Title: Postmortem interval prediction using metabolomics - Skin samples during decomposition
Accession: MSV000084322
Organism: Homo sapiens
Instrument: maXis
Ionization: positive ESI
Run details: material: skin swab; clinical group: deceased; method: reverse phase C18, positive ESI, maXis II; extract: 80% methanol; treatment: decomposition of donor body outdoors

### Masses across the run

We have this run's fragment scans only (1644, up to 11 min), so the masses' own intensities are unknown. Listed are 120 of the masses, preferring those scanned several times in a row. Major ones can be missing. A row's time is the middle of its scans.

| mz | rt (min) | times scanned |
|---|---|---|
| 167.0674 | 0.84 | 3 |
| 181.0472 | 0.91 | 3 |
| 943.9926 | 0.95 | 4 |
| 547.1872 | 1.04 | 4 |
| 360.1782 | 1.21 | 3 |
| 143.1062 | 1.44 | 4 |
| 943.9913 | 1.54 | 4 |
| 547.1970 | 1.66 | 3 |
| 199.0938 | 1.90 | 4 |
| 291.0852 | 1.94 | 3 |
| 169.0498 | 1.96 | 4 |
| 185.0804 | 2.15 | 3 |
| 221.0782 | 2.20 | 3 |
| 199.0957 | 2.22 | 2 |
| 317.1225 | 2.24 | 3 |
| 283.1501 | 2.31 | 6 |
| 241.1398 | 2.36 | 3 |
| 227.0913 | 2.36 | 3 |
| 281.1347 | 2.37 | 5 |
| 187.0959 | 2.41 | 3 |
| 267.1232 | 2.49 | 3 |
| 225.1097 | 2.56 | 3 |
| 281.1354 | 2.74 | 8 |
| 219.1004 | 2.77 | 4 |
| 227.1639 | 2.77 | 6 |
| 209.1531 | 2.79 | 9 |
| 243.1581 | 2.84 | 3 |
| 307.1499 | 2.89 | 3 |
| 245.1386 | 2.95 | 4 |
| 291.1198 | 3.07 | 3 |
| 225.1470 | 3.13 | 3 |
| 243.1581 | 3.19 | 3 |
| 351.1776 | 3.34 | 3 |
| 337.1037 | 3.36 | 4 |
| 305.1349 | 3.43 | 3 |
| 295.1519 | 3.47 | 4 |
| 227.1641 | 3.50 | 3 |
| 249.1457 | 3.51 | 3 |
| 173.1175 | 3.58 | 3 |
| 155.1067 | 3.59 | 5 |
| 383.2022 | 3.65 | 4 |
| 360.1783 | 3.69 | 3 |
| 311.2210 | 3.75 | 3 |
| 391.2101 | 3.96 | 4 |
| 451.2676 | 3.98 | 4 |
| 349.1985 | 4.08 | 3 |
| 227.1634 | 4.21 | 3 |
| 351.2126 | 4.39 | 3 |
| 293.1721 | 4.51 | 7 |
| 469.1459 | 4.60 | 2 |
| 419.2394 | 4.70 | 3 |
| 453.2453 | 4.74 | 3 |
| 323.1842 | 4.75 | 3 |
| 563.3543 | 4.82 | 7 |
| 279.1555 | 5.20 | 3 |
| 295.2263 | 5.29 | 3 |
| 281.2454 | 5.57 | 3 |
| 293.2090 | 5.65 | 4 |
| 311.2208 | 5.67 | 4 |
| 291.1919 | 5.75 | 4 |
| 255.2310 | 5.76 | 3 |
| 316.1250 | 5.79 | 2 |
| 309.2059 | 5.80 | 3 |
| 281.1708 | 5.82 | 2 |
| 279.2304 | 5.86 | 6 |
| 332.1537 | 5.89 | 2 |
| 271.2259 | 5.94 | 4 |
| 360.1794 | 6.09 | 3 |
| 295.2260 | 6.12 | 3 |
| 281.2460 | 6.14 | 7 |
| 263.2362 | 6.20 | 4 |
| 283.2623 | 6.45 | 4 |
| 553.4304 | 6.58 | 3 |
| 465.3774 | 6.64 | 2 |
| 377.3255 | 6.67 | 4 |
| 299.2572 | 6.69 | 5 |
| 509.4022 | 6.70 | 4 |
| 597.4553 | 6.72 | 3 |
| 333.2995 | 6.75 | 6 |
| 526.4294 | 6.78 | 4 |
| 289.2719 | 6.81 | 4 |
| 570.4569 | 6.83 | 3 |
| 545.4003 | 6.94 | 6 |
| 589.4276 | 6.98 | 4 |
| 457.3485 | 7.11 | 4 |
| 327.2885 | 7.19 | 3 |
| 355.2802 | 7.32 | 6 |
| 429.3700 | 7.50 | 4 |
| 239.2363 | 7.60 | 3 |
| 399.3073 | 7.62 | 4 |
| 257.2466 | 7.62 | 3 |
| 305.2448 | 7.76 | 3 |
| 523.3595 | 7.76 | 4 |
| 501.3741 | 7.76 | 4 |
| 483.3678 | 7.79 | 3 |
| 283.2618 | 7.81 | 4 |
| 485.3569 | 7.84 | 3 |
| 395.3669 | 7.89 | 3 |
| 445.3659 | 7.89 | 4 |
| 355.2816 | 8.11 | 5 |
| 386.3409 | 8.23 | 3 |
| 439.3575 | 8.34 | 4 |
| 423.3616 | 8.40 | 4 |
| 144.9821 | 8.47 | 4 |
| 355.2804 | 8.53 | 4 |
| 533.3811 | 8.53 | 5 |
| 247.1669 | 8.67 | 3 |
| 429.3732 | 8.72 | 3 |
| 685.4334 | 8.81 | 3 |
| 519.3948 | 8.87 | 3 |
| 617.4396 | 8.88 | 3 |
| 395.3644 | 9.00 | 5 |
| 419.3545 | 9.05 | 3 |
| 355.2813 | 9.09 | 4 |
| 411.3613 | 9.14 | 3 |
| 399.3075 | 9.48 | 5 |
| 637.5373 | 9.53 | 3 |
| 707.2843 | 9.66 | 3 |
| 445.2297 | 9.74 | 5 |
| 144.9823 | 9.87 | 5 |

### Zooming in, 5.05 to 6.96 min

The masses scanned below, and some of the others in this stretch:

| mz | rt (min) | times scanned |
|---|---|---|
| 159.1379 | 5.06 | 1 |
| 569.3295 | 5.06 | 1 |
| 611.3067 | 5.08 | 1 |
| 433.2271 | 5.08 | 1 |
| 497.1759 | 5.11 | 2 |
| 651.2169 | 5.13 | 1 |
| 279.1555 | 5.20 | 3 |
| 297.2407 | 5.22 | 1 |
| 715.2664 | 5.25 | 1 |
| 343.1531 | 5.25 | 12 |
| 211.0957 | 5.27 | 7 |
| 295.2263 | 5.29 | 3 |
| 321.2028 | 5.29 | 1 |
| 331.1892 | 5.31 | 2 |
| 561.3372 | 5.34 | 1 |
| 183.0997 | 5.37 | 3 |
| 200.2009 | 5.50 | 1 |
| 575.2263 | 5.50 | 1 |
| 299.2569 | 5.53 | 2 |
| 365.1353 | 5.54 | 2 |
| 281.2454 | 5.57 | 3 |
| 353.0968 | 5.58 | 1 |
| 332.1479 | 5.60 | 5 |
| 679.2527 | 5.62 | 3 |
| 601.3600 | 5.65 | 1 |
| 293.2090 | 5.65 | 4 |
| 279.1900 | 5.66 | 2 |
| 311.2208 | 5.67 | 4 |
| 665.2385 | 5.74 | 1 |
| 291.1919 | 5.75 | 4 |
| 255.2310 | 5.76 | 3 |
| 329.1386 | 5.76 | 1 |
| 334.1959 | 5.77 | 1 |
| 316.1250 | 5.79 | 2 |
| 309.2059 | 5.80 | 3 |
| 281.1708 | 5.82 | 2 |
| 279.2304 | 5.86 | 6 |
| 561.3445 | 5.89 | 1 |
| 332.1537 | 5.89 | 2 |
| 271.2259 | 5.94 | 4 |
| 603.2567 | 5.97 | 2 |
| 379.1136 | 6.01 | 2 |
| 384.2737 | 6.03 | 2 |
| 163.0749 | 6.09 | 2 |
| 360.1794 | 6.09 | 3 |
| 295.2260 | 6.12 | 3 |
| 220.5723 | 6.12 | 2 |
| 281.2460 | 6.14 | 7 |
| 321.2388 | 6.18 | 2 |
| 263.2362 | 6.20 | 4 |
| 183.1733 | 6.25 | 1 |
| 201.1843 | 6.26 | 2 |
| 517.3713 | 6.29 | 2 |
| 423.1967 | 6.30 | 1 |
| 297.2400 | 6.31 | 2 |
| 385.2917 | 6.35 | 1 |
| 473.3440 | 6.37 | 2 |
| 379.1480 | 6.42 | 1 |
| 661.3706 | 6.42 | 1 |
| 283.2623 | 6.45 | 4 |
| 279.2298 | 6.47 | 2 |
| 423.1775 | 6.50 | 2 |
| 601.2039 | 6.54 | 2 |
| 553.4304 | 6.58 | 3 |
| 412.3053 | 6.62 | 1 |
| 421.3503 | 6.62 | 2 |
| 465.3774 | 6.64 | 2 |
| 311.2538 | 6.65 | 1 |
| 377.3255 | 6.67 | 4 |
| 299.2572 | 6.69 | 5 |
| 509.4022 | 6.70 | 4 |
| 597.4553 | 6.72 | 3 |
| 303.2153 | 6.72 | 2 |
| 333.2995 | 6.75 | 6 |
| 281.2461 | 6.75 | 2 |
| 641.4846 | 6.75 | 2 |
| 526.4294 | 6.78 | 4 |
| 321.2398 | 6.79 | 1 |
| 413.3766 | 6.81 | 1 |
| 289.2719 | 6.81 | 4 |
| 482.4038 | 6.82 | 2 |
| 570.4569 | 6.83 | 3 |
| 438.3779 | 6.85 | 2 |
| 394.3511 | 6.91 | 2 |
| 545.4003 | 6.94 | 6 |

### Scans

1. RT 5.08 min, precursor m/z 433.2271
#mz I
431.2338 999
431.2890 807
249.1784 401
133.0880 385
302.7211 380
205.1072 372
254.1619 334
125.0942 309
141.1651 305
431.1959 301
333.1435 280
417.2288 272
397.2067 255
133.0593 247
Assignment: Precursor loses 2 H2O to 397.2067. Fragments with one fitting formula: 141.1651 C10H21+. No formula scored well. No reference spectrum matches.

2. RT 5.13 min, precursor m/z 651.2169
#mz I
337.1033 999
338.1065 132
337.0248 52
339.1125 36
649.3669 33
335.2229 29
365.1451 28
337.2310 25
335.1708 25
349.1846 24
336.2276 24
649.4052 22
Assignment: Ion formula C36H36NaO10+; adduct and structure open.

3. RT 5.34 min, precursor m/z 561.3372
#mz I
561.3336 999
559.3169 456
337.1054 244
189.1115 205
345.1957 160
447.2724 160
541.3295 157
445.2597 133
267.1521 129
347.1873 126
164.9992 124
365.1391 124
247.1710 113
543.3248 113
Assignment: Precursor loses H2O to 543.3248, HF to 541.3295. No formula scored well. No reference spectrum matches.

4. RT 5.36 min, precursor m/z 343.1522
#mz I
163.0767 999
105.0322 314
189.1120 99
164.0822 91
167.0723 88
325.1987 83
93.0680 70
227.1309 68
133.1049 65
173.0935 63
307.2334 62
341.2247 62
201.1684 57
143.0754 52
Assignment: Tentatively Di(propylene glycol) dibenzoate, CC(COCC(C)OC(=O)c1ccccc1)OC(=O)c1ccccc1 (C20H22O5, [M+H]+). Class: Benzene and substituted derivatives.
Assigned peaks: 189.1120 C9H17O4+ | 163.0767 C10H11O2+ | 105.0322 C7H5O+
Chance of each structure for C20H22O5 [M+H]+: Di(propylene glycol) dibenzoate, CC(COCC(C)OC(=O)c1ccccc1)OC(=O)c1ccccc1, p=0.63 | 2-(2-benzoyloxypropoxy)propyl benzoate, CC(COC(=O)c1ccccc1)OCC(C)OC(=O)c1ccccc1, p=0.08 | 3-(3-benzoyloxypropoxy)propyl benzoate, O=C(OCCCOCCCOC(=O)c1ccccc1)c1ccccc1, p=0.07 | something else, p=0.22

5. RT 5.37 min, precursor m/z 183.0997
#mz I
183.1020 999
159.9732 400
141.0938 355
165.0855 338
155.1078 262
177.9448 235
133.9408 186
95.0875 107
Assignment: Ion formula probably C10H15O3+. This scan alone may not settle the call.

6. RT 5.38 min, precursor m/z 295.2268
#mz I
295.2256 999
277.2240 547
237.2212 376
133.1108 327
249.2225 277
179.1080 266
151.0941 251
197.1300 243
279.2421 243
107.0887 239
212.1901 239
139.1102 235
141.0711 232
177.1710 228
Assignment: Ion formula C18H31O3+; adduct and structure open. This scan alone may not settle the call. Some main peaks are unassigned, so the spectrum may be mixed.

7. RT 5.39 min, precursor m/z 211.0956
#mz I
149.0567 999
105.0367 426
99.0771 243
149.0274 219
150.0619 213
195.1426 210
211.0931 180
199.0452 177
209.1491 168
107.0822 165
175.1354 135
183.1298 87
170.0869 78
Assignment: Ion formula C11H15O4+; adduct and structure open. This scan alone may not settle the call. Some main peaks are unassigned, so the spectrum may be mixed.

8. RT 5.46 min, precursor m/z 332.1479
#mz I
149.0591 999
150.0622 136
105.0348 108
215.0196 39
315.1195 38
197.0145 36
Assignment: [M+NH4]+ of C18H18O5: Diethylene glycol dibenzoate, O=C(OCCOCCOC(=O)c1ccccc1)c1ccccc1. Class: Benzene and substituted derivatives.
Assigned peaks: 149.0591 C9H9O2+ | 105.0348 C7H5O+ benzoyl
Chance of each structure for C18H18O5 [M+NH4]+: Diethylene glycol dibenzoate, O=C(OCCOCCOC(=O)c1ccccc1)c1ccccc1, p=0.95 | something else, p=0.05

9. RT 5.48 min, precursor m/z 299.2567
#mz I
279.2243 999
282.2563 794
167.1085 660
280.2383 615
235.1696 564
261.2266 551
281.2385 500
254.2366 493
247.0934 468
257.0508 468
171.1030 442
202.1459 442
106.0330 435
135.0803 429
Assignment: Precursor loses CH3NO to 254.2366. No formula scored well. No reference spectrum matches.

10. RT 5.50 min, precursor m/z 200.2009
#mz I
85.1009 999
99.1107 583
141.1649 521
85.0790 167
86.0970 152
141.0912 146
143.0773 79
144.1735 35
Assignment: Ion formula C12H26NO+; adduct and structure open.
Assigned peaks: 141.1649 C10H21+ loss of C2H5NO | 86.0970 C5H12N+ | 85.1009 C6H13+

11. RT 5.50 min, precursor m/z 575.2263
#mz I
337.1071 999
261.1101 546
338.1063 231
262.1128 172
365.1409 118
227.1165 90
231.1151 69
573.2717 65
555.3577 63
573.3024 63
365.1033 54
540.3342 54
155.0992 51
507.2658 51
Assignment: Ion C31H36NaO9+, likely [M+Na]+ of C31H36O9; structure open. This scan alone may not settle the call.
Assigned peaks: 365.1409 C22H21O5+

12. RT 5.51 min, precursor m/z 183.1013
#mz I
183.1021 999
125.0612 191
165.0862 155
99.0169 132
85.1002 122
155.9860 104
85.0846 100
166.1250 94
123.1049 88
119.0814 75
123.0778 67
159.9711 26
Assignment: Ion formula probably C10H15O3+. May be an in-source fragment.

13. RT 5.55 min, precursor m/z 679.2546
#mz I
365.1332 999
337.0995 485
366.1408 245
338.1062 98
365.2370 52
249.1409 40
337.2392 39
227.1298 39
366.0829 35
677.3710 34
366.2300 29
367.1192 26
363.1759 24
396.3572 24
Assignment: Ion formula probably C38H40NaO10+. This ion alone may not settle the call.

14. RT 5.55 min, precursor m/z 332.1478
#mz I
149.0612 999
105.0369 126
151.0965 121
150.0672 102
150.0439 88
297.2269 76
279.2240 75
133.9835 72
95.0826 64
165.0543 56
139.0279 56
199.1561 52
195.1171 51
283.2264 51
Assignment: Ion formula probably C18H22NO5+.
Assigned peaks: 195.1171 C15H15+ | 165.0543 C9H9O3+ | 151.0965 C6H15O4+ | 149.0612 C9H9O2+

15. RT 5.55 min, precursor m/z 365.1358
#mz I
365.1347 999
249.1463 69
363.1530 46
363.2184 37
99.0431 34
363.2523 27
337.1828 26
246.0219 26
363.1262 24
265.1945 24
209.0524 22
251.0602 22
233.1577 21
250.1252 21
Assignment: Ion formula C20H22NaO5+; adduct and structure open. This ion alone may not settle the call.

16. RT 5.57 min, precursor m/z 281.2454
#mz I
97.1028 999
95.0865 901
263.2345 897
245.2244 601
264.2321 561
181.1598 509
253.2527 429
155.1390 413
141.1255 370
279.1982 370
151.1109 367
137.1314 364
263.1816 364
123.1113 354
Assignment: Precursor loses H2O to 263.2345, CO to 253.2527, 2 H2O to 245.2244. Tentative formulas, best first: C18H33O2+, score 0.86. Under C18H33O2+: peaks explained: 263.2345 C18H31O+, 253.2527 C17H33O+, 245.2244 C18H29+, 181.1598 C12H21O+, 151.1109 C10H15O+, 137.1314 C10H17+, 97.1028 C7H13+, 95.0865 C7H11+. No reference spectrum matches.

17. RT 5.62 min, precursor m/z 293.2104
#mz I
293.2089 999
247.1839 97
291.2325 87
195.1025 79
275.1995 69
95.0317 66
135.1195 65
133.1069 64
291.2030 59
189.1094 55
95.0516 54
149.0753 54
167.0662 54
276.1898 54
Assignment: Ion formula probably C18H29O3+. This scan alone may not settle the call.

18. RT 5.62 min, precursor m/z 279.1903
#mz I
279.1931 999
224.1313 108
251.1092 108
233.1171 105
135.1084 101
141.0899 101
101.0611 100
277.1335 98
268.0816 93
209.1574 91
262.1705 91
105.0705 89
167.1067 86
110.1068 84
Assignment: Ion formula probably C15H28NaO3+. This ion alone may not settle the call.

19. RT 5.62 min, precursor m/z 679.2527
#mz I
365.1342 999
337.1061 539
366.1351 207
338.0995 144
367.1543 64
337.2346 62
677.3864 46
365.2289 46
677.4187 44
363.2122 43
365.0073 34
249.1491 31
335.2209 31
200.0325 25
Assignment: Ion formula probably C38H40NaO10+. This ion alone may not settle the call.

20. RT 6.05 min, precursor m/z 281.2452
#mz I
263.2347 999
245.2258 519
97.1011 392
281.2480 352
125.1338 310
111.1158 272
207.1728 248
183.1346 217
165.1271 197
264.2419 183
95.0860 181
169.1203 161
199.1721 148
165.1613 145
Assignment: Ion formula C18H33O2+; adduct and structure open. Class: Fatty Acyls.
Assigned peaks: 281.2480 precursor | 263.2347 C18H31O+ loss of H2O | 245.2258 C18H29+ loss of 2 H2O | 207.1728 C14H23O+ loss of C4H10O | 165.1271 C11H17O+ | 125.1338 C9H17+ | 111.1158 C8H15+ | 97.1011 C7H13+ | 95.0860 C7H11+

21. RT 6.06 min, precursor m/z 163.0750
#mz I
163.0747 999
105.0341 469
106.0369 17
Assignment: Ion formula C10H11O2+; adduct and structure open.
Assigned peaks: 163.0747 precursor | 105.0341 C7H5O+ loss of C3H6O
Chance of each structure: Allyl benzoate, C=CCOC(=O)c1ccccc1 as [M+H]+, p=0.38 | Benzoylacetone, CC(=O)CC(=O)c1ccccc1 as [M+H]+, p=0.11 | 3-hydroxypropyl benzoate, O=C(OCCCO)c1ccccc1 as [M+H-H2O]+, p=0.06 | something else, p=0.45

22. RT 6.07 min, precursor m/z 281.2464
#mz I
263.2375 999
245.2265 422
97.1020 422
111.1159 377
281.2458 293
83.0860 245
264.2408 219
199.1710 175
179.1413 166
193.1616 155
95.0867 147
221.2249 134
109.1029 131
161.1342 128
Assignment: Ion formula C18H33O2+; adduct and structure open. Class: Fatty Acyls.
Assigned peaks: 281.2458 precursor | 263.2375 C18H31O+ loss of H2O | 245.2265 C18H29+ loss of 2 H2O | 221.2249 C16H29+ loss of C2H4O2 | 199.1710 C12H23O2+ loss of C6H10 | 179.1413 C12H19O+ | 111.1159 C8H15+ | 109.1029 C8H13+ | 97.1020 C7H13+ | 95.0867 C7H11+ | 83.0860 C6H11+

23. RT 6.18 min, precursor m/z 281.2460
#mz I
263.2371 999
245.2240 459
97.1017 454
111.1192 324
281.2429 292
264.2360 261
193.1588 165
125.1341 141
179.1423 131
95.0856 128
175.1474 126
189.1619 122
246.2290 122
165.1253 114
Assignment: Ion formula C18H33O2+; adduct and structure open. Class: Fatty Acyls.
Assigned peaks: 263.2371 C18H31O+ loss of H2O | 245.2240 C18H29+ loss of 2 H2O | 193.1588 C13H21O+ loss of C5H12O | 179.1423 C12H19O+ | 125.1341 C9H17+ | 97.1017 C7H13+ | 95.0856 C7H11+

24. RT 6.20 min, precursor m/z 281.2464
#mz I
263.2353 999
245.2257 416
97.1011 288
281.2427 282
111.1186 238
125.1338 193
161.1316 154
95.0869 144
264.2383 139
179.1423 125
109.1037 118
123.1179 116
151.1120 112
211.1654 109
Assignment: Ion formula C18H33O2+; adduct and structure open. Class: Fatty Acyls.
Assigned peaks: 263.2353 C18H31O+ loss of H2O | 245.2257 C18H29+ loss of 2 H2O | 179.1423 C12H19O+ | 151.1120 C10H15O+ | 125.1338 C9H17+ | 123.1179 C9H15+ | 111.1186 C8H15+ | 97.1011 C7H13+ | 95.0869 C7H11+

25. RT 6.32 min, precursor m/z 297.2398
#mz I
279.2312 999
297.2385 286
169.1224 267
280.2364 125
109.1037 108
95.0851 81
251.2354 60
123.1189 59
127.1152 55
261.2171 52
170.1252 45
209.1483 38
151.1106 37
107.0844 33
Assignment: Ion formula C18H33O3+; adduct and structure open.
Assigned peaks: 279.2312 C18H31O2+ loss of H2O | 251.2354 C17H31O+ loss of CH2O2 | 169.1224 C10H17O2+ | 95.0851 C7H11+

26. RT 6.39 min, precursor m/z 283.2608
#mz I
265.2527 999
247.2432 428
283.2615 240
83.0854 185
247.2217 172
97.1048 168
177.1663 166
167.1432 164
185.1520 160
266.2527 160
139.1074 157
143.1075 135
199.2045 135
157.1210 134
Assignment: Ion formula C18H35O2+; adduct and structure open. Class: Fatty Acyls.
Assigned peaks: 283.2615 precursor | 265.2527 C18H33O+ loss of H2O | 247.2432 C18H31+ loss of 2 H2O | 199.2045 C13H27O+ loss of C5H8O | 185.1520 C11H21O2+ loss of C7H14 | 167.1432 C11H19O+ | 157.1210 C9H17O2+ | 143.1075 C8H15O2+ | 83.0854 C6H11+

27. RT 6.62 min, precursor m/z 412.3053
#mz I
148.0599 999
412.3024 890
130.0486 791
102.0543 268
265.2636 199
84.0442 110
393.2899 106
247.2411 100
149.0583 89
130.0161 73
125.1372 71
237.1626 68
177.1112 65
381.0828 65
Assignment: Ion C23H42NO5+, likely [M+H]+ of C23H41NO5; structure open. Class: Carboxylic acids and derivatives.
Assigned peaks: 412.3024 precursor | 247.2411 C18H31+ | 149.0583 C9H9O2+ | 148.0599 C5H10NO4+ | 130.0486 C5H8NO3+ | 102.0543 C4H8NO2+ | 84.0442 C4H6NO+

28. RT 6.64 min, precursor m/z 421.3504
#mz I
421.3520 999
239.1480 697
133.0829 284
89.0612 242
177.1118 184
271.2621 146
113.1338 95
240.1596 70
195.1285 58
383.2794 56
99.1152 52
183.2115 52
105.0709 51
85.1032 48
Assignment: Ion formula C23H49O6+; adduct and structure open. Class: Organooxygen compounds. May be an in-source fragment.
Assigned peaks: 421.3520 precursor | 271.2621 C17H35O2+ | 239.1480 C10H23O6+ | 183.2115 C13H27+ | 113.1338 C8H17+ | 105.0709 C8H9+ | 99.1152 C7H15+

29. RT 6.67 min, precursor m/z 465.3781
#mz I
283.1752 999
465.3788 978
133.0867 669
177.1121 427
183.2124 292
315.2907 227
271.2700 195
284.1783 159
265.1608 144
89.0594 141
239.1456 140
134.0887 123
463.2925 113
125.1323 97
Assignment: Ion C25H53O7+, likely [M+H]+ of C25H52O7; structure open.
Assigned peaks: 465.3788 precursor | 315.2907 C19H39O3+ | 283.1752 C12H27O7+ | 183.2124 C13H27+ | 125.1323 C9H17+
Chance of each structure for C25H52O7 [M+H]+: CCCCCCCCCCCCCOCCOCCOCCOCCOCCOCCO, p=0.34 | CC(C)CCCCCCCCCCOCCOCCOCCOCCOCCOCCO, p=0.13 | something else, p=0.53

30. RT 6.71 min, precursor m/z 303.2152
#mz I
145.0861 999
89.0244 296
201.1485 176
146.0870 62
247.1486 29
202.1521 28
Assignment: Ion C16H31O5+, likely [M+H]+ of C16H30O5; structure open. Class: Fatty Acyls.
Assigned peaks: 201.1485 C11H21O3+ | 145.0861 C7H13O3+ | 89.0244 C3H5O3+
Chance of each structure for C16H30O5 [M+H]+: dibutyl 2-butoxybutanedioate, CCCCOC(=O)CC(OCCCC)C(=O)OCCCC, p=0.50 | bis(2-methylpropyl) 2-(2-methylpropoxy)butanedioate, CC(C)COC(=O)CC(OCC(C)C)C(=O)OCC(C)C, p=0.15 | something else, p=0.35

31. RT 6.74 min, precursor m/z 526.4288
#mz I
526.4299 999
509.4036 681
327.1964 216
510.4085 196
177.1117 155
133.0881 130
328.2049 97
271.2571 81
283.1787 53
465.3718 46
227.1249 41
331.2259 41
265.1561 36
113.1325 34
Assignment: Ion C27H60NO8+, likely [M+NH4]+ of C27H56O8; structure open. Class: Organooxygen compounds.
Assigned peaks: 526.4299 precursor | 509.4036 C27H57O8+ loss of NH3 | 113.1325 C8H17+
Chance of each structure for C27H56O8 [M+NH4]+: CC(C)CCCCCCCCCCOCCOCCOCCOCCOCCOCCOCCO, p=0.15 | CCCCCCCCCCCCCOCCOCCOCCOCCOCCOCCOCCO, p=0.13 | something else, p=0.72

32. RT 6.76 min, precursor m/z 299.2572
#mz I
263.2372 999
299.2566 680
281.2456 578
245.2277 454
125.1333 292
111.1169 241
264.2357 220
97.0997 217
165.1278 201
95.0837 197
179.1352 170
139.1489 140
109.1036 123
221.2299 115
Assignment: Ion formula C18H35O3+; adduct and structure open.
Assigned peaks: 299.2566 precursor | 281.2456 C18H33O2+ loss of H2O | 263.2372 C18H31O+ loss of 2 H2O | 245.2277 C18H29+ loss of 3 H2O | 139.1489 C10H19+ | 125.1333 C9H17+ | 111.1169 C8H15+ | 97.0997 C7H13+

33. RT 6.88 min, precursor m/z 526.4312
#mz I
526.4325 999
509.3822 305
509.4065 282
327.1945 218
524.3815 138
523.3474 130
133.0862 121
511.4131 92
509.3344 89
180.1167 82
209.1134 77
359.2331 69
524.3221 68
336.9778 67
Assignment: Ion formula probably C27H60NO8+. This scan alone may not settle the call.

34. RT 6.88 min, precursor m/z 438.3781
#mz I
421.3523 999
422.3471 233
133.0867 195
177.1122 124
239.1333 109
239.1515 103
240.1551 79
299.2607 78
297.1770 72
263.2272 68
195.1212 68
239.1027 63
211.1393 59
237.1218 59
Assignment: Ion formula probably C23H52NO6+. This scan alone may not settle the call.
Assigned peaks: 422.3471 C22H48NO6+ loss of CH4 | 421.3523 C23H49O6+ loss of NH3 | 195.1212 C8H19O5+

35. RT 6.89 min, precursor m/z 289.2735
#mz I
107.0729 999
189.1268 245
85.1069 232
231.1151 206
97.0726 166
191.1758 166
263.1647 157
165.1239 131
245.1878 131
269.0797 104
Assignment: Ion formula C17H37O3+; adduct and structure open. This scan alone may not settle the call. Some main peaks are unassigned, so the spectrum may be mixed.

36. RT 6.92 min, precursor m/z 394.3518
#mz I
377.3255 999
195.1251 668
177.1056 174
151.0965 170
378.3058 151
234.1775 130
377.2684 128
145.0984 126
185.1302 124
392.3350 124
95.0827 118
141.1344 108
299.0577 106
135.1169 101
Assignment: Ion formula C21H48NO5+; adduct and structure open. This scan alone may not settle the call.

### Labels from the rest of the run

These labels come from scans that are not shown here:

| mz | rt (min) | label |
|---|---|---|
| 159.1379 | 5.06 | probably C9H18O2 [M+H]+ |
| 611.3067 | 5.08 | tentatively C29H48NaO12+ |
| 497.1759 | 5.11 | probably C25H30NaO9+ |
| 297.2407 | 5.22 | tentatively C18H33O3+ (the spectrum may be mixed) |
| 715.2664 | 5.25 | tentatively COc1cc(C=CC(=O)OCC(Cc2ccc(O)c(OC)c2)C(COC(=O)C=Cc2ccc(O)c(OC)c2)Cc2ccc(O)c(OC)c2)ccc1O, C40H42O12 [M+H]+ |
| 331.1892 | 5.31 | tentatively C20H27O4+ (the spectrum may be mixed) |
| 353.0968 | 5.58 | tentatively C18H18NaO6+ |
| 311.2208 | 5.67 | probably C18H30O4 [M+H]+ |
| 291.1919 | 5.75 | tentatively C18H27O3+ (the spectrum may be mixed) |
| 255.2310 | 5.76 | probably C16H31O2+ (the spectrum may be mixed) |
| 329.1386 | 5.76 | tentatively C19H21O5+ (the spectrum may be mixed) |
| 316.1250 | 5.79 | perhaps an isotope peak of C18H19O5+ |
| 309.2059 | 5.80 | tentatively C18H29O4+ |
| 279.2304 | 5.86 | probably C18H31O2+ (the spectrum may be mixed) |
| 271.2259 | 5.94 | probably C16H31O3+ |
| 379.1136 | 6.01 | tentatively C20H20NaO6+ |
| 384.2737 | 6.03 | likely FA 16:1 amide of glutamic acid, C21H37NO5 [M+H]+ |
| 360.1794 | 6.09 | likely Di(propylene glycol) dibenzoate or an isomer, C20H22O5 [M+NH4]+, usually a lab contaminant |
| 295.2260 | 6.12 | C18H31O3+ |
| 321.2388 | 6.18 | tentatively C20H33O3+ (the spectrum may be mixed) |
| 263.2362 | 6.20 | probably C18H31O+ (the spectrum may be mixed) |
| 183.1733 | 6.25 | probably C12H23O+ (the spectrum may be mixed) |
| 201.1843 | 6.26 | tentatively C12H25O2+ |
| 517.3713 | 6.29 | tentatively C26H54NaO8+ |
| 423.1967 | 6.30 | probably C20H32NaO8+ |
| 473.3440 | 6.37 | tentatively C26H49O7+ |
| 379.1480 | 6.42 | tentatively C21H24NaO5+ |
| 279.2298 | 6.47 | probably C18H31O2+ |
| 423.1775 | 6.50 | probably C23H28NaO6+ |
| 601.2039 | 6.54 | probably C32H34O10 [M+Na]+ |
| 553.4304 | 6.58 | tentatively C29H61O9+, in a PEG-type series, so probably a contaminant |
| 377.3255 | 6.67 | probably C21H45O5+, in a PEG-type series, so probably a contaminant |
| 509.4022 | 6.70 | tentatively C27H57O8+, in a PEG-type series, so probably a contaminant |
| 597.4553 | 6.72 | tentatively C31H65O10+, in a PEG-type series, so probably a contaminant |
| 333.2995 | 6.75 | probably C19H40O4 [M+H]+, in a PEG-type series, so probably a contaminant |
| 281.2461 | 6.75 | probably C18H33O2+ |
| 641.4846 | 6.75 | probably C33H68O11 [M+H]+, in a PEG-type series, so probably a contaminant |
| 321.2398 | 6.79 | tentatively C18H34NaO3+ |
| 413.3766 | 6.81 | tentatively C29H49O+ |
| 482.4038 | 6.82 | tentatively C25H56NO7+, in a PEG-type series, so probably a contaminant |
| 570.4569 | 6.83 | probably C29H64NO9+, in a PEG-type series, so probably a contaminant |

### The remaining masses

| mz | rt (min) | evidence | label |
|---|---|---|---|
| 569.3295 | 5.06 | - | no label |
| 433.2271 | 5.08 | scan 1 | no label |
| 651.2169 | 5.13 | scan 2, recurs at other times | C36H36NaO10+ (perhaps background, or a peak's tail) |
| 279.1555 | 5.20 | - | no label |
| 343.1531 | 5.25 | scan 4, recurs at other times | tentatively Di(propylene glycol) dibenzoate, C20H22O5 [M+H]+, usually a lab contaminant (perhaps background, or a peak's tail) |
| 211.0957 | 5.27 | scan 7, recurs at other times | probably C11H15O4+ (the spectrum may be mixed) (perhaps background, or a peak's tail) |
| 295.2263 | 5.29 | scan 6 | probably C18H31O3+ (the spectrum may be mixed) |
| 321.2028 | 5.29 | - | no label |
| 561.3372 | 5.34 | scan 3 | no label |
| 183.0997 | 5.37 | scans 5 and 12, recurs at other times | tentatively C10H15O3+ (perhaps background, or a peak's tail) |
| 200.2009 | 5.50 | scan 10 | C12H26NO+ |
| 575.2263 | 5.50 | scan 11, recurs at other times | probably C31H36O9 [M+Na]+ (perhaps background, or a peak's tail) |
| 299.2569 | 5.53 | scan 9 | no label |
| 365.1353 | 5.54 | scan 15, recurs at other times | probably C20H22NaO5+ (perhaps background, or a peak's tail) |
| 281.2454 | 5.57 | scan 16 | no label |
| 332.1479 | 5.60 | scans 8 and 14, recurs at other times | Diethylene glycol dibenzoate, C18H18O5 [M+NH4]+, usually a lab contaminant (perhaps background, or a peak's tail) |
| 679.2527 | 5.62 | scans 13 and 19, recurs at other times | tentatively C38H40NaO10+ (perhaps background, or a peak's tail) |
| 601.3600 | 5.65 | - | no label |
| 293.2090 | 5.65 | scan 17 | tentatively C18H29O3+ |
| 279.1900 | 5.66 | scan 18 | tentatively C15H28NaO3+ |
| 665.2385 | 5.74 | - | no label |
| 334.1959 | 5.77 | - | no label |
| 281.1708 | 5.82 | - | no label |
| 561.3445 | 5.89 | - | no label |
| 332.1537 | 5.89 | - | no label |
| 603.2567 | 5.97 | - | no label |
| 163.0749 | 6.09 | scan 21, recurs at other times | C10H11O2+ (perhaps background, or a peak's tail) |
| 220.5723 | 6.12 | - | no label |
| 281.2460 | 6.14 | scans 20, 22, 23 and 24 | C18H33O2+ |
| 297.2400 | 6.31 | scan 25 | C18H33O3+ |
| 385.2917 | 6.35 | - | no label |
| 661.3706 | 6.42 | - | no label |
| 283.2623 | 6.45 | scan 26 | C18H35O2+ |
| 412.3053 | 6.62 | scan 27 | probably C23H41NO5 [M+H]+ |
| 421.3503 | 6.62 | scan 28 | C23H49O6+, in a PEG-type series, so probably a contaminant |
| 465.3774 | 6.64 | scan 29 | probably C25H52O7 [M+H]+, in a PEG-type series, so probably a contaminant |
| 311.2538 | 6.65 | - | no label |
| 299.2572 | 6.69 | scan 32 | C18H35O3+ |
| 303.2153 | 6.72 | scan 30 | probably C16H30O5 [M+H]+ |
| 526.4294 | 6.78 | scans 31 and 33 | probably C27H56O8 [M+NH4]+, in a PEG-type series, so probably a contaminant |
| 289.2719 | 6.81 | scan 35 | probably C17H37O3+ (the spectrum may be mixed), in a PEG-type series, so probably a contaminant |
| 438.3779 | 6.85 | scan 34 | tentatively C23H52NO6+, in a PEG-type series, so probably a contaminant |
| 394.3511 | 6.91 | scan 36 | probably C21H48NO5+, in a PEG-type series, so probably a contaminant |
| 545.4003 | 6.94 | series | probably an ethoxylated polymer, in a series 44.026 Da apart in neutral mass |